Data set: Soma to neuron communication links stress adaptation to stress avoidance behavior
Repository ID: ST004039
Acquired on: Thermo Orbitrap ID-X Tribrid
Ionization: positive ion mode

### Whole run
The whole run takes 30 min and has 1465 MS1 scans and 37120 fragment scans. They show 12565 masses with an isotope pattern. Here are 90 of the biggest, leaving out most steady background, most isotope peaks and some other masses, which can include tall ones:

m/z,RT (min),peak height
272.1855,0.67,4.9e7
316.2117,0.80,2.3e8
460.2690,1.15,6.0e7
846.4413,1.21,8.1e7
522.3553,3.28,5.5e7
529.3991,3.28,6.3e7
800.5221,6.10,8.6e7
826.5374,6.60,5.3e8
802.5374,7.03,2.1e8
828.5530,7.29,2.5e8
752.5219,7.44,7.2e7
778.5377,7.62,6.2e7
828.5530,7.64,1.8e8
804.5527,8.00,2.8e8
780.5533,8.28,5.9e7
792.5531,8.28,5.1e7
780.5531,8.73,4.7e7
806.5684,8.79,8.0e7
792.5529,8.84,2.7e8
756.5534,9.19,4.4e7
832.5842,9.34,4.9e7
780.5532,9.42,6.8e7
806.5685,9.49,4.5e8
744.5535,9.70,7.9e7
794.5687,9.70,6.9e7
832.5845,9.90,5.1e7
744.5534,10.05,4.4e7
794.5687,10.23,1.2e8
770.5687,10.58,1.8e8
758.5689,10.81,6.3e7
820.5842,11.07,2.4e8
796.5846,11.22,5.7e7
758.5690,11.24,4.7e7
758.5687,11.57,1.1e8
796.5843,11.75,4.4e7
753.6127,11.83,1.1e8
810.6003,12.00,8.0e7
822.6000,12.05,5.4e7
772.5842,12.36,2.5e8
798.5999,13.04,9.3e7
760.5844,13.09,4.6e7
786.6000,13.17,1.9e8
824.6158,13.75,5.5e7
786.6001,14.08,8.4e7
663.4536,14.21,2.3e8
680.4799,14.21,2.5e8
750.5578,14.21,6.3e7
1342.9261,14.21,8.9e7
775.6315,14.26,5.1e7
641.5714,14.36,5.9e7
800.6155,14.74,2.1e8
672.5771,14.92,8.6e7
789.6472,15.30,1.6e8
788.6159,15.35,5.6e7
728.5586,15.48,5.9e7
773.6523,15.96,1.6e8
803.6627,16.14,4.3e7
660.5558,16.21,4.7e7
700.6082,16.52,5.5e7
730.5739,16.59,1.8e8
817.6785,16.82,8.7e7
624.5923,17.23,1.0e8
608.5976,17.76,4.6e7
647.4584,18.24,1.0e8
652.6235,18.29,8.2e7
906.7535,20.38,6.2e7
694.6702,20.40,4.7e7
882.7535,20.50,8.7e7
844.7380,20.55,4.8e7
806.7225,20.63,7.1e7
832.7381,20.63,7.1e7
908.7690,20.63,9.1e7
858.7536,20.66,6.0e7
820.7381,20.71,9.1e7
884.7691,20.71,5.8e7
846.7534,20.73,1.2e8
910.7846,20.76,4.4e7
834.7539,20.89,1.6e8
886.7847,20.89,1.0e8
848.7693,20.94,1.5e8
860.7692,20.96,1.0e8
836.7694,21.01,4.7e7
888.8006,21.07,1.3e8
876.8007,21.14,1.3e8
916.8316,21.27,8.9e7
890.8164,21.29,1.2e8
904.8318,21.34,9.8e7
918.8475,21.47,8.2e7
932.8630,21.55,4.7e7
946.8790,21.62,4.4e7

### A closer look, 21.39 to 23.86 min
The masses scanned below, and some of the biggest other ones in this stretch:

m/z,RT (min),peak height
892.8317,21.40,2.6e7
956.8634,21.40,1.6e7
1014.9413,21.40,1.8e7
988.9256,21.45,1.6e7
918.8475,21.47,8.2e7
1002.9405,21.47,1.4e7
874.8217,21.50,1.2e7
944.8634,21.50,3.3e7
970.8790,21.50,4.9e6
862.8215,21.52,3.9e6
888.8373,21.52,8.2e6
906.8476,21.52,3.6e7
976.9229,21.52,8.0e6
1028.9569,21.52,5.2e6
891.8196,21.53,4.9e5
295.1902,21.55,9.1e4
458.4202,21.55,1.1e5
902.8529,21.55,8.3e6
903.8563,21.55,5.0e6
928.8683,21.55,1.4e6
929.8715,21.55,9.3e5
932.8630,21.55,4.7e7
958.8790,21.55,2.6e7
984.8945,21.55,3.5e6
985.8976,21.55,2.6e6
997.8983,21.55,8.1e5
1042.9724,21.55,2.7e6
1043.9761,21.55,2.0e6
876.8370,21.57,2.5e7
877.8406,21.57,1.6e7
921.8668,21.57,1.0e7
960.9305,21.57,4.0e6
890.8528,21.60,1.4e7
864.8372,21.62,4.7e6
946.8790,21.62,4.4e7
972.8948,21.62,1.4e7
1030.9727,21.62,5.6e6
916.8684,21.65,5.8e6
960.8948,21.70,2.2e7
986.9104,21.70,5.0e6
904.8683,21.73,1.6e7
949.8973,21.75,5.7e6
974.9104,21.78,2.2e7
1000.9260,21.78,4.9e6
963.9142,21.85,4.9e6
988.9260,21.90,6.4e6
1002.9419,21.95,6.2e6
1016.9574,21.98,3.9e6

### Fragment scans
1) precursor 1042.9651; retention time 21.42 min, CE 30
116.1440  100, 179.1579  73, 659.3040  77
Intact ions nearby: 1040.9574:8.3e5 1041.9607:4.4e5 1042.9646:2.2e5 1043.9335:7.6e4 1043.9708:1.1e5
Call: Best ion formula, uncertain: C67H126NO6+. What was isolated is the M+2 isotope of that ion.

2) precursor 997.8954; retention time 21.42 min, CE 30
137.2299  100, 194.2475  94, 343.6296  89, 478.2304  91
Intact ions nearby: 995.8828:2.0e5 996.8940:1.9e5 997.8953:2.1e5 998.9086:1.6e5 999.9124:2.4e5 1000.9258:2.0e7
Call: Best ion formula, uncertain: C64H118NO6+. What was isolated is the M+1 isotope of that ion.

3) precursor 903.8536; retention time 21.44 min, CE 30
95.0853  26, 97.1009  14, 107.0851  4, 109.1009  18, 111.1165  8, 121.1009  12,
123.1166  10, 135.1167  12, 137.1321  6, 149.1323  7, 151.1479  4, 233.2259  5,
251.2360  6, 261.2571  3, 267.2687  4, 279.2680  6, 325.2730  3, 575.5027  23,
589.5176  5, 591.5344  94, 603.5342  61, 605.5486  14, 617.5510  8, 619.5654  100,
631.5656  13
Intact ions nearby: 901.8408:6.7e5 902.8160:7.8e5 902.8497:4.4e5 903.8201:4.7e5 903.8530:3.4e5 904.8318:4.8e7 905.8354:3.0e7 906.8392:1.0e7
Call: Best ion formula, uncertain: C58H112NO5+. The spectrum may be mixed.

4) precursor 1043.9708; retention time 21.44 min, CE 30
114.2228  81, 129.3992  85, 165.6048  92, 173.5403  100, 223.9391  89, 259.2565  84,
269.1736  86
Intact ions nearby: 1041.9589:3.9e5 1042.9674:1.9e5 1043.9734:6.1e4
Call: Best ion formula, uncertain: C66H127N2O6+. Another ion of the same compound would help confirm this. Some main peaks are unassigned, so the spectrum may be mixed.

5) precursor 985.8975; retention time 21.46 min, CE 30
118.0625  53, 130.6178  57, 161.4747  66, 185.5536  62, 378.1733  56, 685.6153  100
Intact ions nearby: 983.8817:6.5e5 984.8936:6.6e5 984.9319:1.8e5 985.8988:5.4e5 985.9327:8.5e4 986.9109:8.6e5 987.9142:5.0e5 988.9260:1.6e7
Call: Best ion formula, uncertain: C63H118NO6+. What was isolated is the M+1 isotope of that ion.

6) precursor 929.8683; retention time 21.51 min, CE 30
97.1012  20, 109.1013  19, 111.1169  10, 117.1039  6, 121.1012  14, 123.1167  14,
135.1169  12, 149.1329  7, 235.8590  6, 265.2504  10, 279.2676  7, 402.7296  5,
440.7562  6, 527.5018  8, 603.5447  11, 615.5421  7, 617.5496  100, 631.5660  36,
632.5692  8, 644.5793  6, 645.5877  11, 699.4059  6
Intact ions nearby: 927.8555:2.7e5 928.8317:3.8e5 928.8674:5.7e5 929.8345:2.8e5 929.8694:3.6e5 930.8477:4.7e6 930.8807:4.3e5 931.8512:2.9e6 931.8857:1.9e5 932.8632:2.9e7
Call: Best ion formula, uncertain: C60H114NO5+.

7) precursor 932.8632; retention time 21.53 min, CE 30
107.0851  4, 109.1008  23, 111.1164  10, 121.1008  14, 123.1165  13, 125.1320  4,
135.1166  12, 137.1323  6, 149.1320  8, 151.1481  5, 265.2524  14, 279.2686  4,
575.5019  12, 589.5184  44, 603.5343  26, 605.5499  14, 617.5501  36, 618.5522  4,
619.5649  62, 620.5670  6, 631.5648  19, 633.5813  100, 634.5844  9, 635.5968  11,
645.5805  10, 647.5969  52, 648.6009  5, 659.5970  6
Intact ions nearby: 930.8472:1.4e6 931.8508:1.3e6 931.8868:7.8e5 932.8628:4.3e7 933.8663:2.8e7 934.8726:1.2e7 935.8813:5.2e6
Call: triacylglycerol; TG 56:2; C59H110O6; [M+NH4]+.
Peak formulas, by exact mass: 109.1008: C8H13+; 111.1164: C8H15+; 121.1008: C9H13+; 123.1165: C9H15+; 125.1320: C9H17+; 135.1166: C10H15+; 137.1323: C10H17+; 149.1320: C11H17+; 151.1481: C11H19+; 265.2524: C18H33O+; 575.5019: C37H67O4+; 589.5184: C38H69O4+; 603.5343: C39H71O4+; 605.5499: C39H73O4+; 617.5501: C40H73O4+; 619.5649: C40H75O4+; 631.5648: C41H75O4+; 633.5813: C41H77O4+; 635.5968: C41H79O4+; 645.5805: C42H77O4+; 647.5969: C42H79O4+; 659.5970: C43H79O4+

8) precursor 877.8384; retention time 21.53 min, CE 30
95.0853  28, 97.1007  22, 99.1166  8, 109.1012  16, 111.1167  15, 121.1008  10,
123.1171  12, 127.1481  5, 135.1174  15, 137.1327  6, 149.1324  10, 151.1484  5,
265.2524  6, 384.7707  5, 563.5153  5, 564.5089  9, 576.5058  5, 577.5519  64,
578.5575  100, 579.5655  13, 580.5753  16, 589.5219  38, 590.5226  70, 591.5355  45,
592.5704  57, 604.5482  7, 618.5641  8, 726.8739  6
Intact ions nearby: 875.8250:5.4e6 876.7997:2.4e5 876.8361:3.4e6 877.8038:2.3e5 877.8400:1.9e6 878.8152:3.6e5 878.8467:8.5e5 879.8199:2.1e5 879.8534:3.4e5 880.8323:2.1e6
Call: Best ion formula, uncertain: C56H110NO5+. What was isolated is the M+1 isotope of that ion.

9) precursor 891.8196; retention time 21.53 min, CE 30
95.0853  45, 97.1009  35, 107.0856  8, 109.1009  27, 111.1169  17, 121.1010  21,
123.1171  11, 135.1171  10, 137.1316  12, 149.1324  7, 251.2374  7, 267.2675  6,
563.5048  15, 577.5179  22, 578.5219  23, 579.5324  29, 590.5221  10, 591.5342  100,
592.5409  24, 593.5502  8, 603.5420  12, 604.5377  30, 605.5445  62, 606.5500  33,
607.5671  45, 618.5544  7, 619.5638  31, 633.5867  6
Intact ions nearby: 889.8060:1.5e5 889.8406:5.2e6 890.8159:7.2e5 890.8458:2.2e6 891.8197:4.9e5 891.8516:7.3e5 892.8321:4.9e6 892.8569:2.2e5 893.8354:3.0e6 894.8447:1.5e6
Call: Best ion formula, uncertain: C56H108NO6+. The spectrum may be mixed.

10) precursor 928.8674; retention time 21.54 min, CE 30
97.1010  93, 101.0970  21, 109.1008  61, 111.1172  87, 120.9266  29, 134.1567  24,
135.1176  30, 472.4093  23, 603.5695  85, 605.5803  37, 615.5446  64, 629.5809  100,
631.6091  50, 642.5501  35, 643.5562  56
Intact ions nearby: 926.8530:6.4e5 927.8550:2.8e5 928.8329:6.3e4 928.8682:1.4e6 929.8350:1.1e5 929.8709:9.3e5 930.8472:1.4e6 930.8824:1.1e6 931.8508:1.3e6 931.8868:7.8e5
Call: Best ion formula, uncertain: C60H114NO5+. This scan alone may not settle the call.

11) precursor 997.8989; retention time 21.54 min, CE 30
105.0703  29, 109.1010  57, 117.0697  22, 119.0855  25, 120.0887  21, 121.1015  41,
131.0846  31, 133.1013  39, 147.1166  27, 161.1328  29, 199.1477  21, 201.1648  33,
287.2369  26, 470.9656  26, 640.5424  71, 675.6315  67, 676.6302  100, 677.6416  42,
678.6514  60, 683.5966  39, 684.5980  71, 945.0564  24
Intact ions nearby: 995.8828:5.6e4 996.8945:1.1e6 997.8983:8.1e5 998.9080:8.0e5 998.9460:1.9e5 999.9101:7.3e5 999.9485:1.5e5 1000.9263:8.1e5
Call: Best ion formula, uncertain: C64H118NO6+. What was isolated is the M+1 isotope of that ion. Estimated probability 0.86.

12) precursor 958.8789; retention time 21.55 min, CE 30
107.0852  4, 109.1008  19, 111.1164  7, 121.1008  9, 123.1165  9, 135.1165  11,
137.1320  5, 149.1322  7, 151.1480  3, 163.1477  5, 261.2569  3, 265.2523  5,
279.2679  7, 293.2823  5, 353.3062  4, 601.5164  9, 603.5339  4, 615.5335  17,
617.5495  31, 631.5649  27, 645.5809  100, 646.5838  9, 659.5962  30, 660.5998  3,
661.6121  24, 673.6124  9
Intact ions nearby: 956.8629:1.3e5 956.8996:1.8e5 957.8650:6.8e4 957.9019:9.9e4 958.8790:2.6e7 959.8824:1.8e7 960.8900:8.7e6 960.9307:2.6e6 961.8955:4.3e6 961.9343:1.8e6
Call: Lipid: TG 58:3 (C61H112O6, [M+NH4]+). Sum composition; the individual chains are not resolved.
Peak formulas, by exact mass: 107.0852: C8H11+; 109.1008: C8H13+; 111.1164: C8H15+; 121.1008: C9H13+; 123.1165: C9H15+; 135.1165: C10H15+; 137.1320: C10H17+; 149.1322: C11H17+; 163.1477: C12H19+; 265.2523: C18H33O+; 279.2679: C19H35O+; 293.2823: C20H37O+; 601.5164: C39H69O4+; 615.5335: C40H71O4+; 617.5495: C40H73O4+; 631.5649: C41H75O4+; 645.5809: C42H77O4+; 659.5962: C43H79O4+; 661.6121: C43H81O4+; 673.6124: C44H81O4+

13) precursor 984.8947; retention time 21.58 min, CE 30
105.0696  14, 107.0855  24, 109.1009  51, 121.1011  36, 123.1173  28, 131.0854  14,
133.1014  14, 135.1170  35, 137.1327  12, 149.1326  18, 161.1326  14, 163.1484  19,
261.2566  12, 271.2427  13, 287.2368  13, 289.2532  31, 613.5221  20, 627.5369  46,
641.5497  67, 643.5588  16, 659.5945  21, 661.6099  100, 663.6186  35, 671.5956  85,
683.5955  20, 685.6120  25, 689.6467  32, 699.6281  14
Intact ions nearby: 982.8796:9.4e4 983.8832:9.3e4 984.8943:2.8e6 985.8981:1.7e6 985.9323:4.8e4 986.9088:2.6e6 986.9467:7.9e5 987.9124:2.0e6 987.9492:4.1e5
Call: [M+NH4]+ of TG 60:4, C63H114O6 (rule-based lipid annotation).
Peak formulas, by exact mass: 105.0696: C8H9+; 107.0855: C8H11+; 109.1009: C8H13+; 121.1011: C9H13+; 123.1173: C9H15+; 131.0854: C10H11+; 133.1014: C10H13+; 135.1170: C10H15+; 137.1327: C10H17+; 149.1326: C11H17+; 161.1326: C12H17+; 163.1484: C12H19+; 261.2566: C19H33+; 287.2368: C20H31O+; 641.5497: C42H73O4+; 659.5945: C43H79O4+; 661.6099: C43H81O4+; 671.5956: C44H79O4+; 683.5955: C45H79O4+; 685.6120: C45H81O4+; 699.6281: C46H83O4+

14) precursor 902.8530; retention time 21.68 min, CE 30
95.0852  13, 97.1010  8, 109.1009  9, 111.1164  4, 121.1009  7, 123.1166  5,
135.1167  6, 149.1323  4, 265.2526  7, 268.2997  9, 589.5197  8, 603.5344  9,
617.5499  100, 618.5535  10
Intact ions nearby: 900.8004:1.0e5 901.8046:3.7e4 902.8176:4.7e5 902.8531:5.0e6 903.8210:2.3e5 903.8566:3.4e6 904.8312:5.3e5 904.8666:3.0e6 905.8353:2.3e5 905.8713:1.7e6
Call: Best ion formula, uncertain: C58H112NO5+.
Peak formulas, by exact mass: 95.0852: C7H11+; 97.1010: C7H13+; 109.1009: C8H13+; 111.1164: C8H15+; 121.1009: C9H13+; 123.1166: C9H15+; 135.1167: C10H15+; 265.2526: C18H33O+; 268.2997: C18H38N+; 603.5344: C39H71O4+; 617.5499: C40H73O4+

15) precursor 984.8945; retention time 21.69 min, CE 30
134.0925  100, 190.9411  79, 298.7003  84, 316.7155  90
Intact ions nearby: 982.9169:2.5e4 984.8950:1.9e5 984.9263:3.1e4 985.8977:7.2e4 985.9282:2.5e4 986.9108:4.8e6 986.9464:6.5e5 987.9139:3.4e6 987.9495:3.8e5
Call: Best ion formula, uncertain: C63H118NO6+.

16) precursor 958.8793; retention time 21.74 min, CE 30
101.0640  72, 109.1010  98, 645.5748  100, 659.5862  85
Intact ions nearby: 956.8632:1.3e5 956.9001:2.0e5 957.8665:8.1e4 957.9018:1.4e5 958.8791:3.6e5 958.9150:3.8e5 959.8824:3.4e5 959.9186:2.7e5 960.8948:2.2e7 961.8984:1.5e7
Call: The ion is C61H116NO6+. The spectrum may be mixed.

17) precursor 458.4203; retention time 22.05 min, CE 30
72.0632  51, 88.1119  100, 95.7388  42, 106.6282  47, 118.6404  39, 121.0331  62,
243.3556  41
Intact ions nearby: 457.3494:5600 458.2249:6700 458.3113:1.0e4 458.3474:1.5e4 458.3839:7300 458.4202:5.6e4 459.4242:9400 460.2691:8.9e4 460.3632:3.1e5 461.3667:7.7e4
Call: Best ion formula, uncertain: C27H56NO4+. This scan alone may not settle the call. Some main peaks are unassigned, so the spectrum may be mixed.

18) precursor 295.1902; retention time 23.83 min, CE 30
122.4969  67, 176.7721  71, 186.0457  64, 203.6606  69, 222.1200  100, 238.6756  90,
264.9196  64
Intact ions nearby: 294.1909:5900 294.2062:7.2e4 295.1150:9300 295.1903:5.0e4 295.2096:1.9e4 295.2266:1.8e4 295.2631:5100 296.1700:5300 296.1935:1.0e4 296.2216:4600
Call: Best ion formula, uncertain: C17H27O4+. This scan alone may not settle the call. Some main peaks are unassigned, so the spectrum may be mixed. The spectrum may be mixed.

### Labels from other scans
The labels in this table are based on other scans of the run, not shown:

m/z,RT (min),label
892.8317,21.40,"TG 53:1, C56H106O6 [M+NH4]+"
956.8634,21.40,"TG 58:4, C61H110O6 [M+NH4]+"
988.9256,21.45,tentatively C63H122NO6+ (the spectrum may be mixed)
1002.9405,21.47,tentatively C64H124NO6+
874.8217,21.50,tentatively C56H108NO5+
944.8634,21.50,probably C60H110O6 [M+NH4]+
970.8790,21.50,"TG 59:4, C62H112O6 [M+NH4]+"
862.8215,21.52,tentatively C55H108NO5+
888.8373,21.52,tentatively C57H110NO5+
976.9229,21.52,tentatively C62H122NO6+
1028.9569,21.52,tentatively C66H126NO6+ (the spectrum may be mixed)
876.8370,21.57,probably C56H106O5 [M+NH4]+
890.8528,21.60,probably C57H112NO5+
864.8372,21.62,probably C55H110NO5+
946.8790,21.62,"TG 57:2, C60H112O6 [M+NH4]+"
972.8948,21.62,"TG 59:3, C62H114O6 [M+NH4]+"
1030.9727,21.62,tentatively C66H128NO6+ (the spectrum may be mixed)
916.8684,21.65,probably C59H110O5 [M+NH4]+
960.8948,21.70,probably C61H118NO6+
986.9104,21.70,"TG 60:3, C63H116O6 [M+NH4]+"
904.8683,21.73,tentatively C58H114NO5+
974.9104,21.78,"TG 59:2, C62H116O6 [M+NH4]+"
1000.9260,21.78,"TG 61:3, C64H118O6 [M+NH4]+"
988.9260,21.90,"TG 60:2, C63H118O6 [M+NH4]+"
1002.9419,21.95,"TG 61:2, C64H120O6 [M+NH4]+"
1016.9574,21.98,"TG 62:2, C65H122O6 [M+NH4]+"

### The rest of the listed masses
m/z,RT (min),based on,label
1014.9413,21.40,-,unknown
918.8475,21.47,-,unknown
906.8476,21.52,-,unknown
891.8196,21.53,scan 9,perhaps an isotope peak of C56H108NO6+
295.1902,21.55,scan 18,tentatively C17H27O4+ (the spectrum may be mixed)
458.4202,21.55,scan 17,tentatively C27H56NO4+ (the spectrum may be mixed)
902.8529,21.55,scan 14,tentatively C58H112NO5+
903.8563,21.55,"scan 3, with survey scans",probably an isotope peak of 902.8529
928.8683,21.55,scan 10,tentatively C60H114NO5+
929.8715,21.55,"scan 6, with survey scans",probably an isotope peak of 928.8683
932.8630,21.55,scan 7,"TG 56:2, C59H110O6 [M+NH4]+"
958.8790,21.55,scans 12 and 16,"TG 58:3, C61H112O6 [M+NH4]+"
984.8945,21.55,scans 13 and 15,"TG 60:4, C63H114O6 [M+NH4]+"
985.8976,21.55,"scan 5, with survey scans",probably an isotope peak of 984.8945
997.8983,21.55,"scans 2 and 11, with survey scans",probably an isotope peak of 996.8947
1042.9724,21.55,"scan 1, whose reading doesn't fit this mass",unknown
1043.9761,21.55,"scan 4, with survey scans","probably an isotope peak of 1042.9724, and not the ion that its scan alone suggests"
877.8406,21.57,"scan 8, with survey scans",probably an isotope peak of 876.8370
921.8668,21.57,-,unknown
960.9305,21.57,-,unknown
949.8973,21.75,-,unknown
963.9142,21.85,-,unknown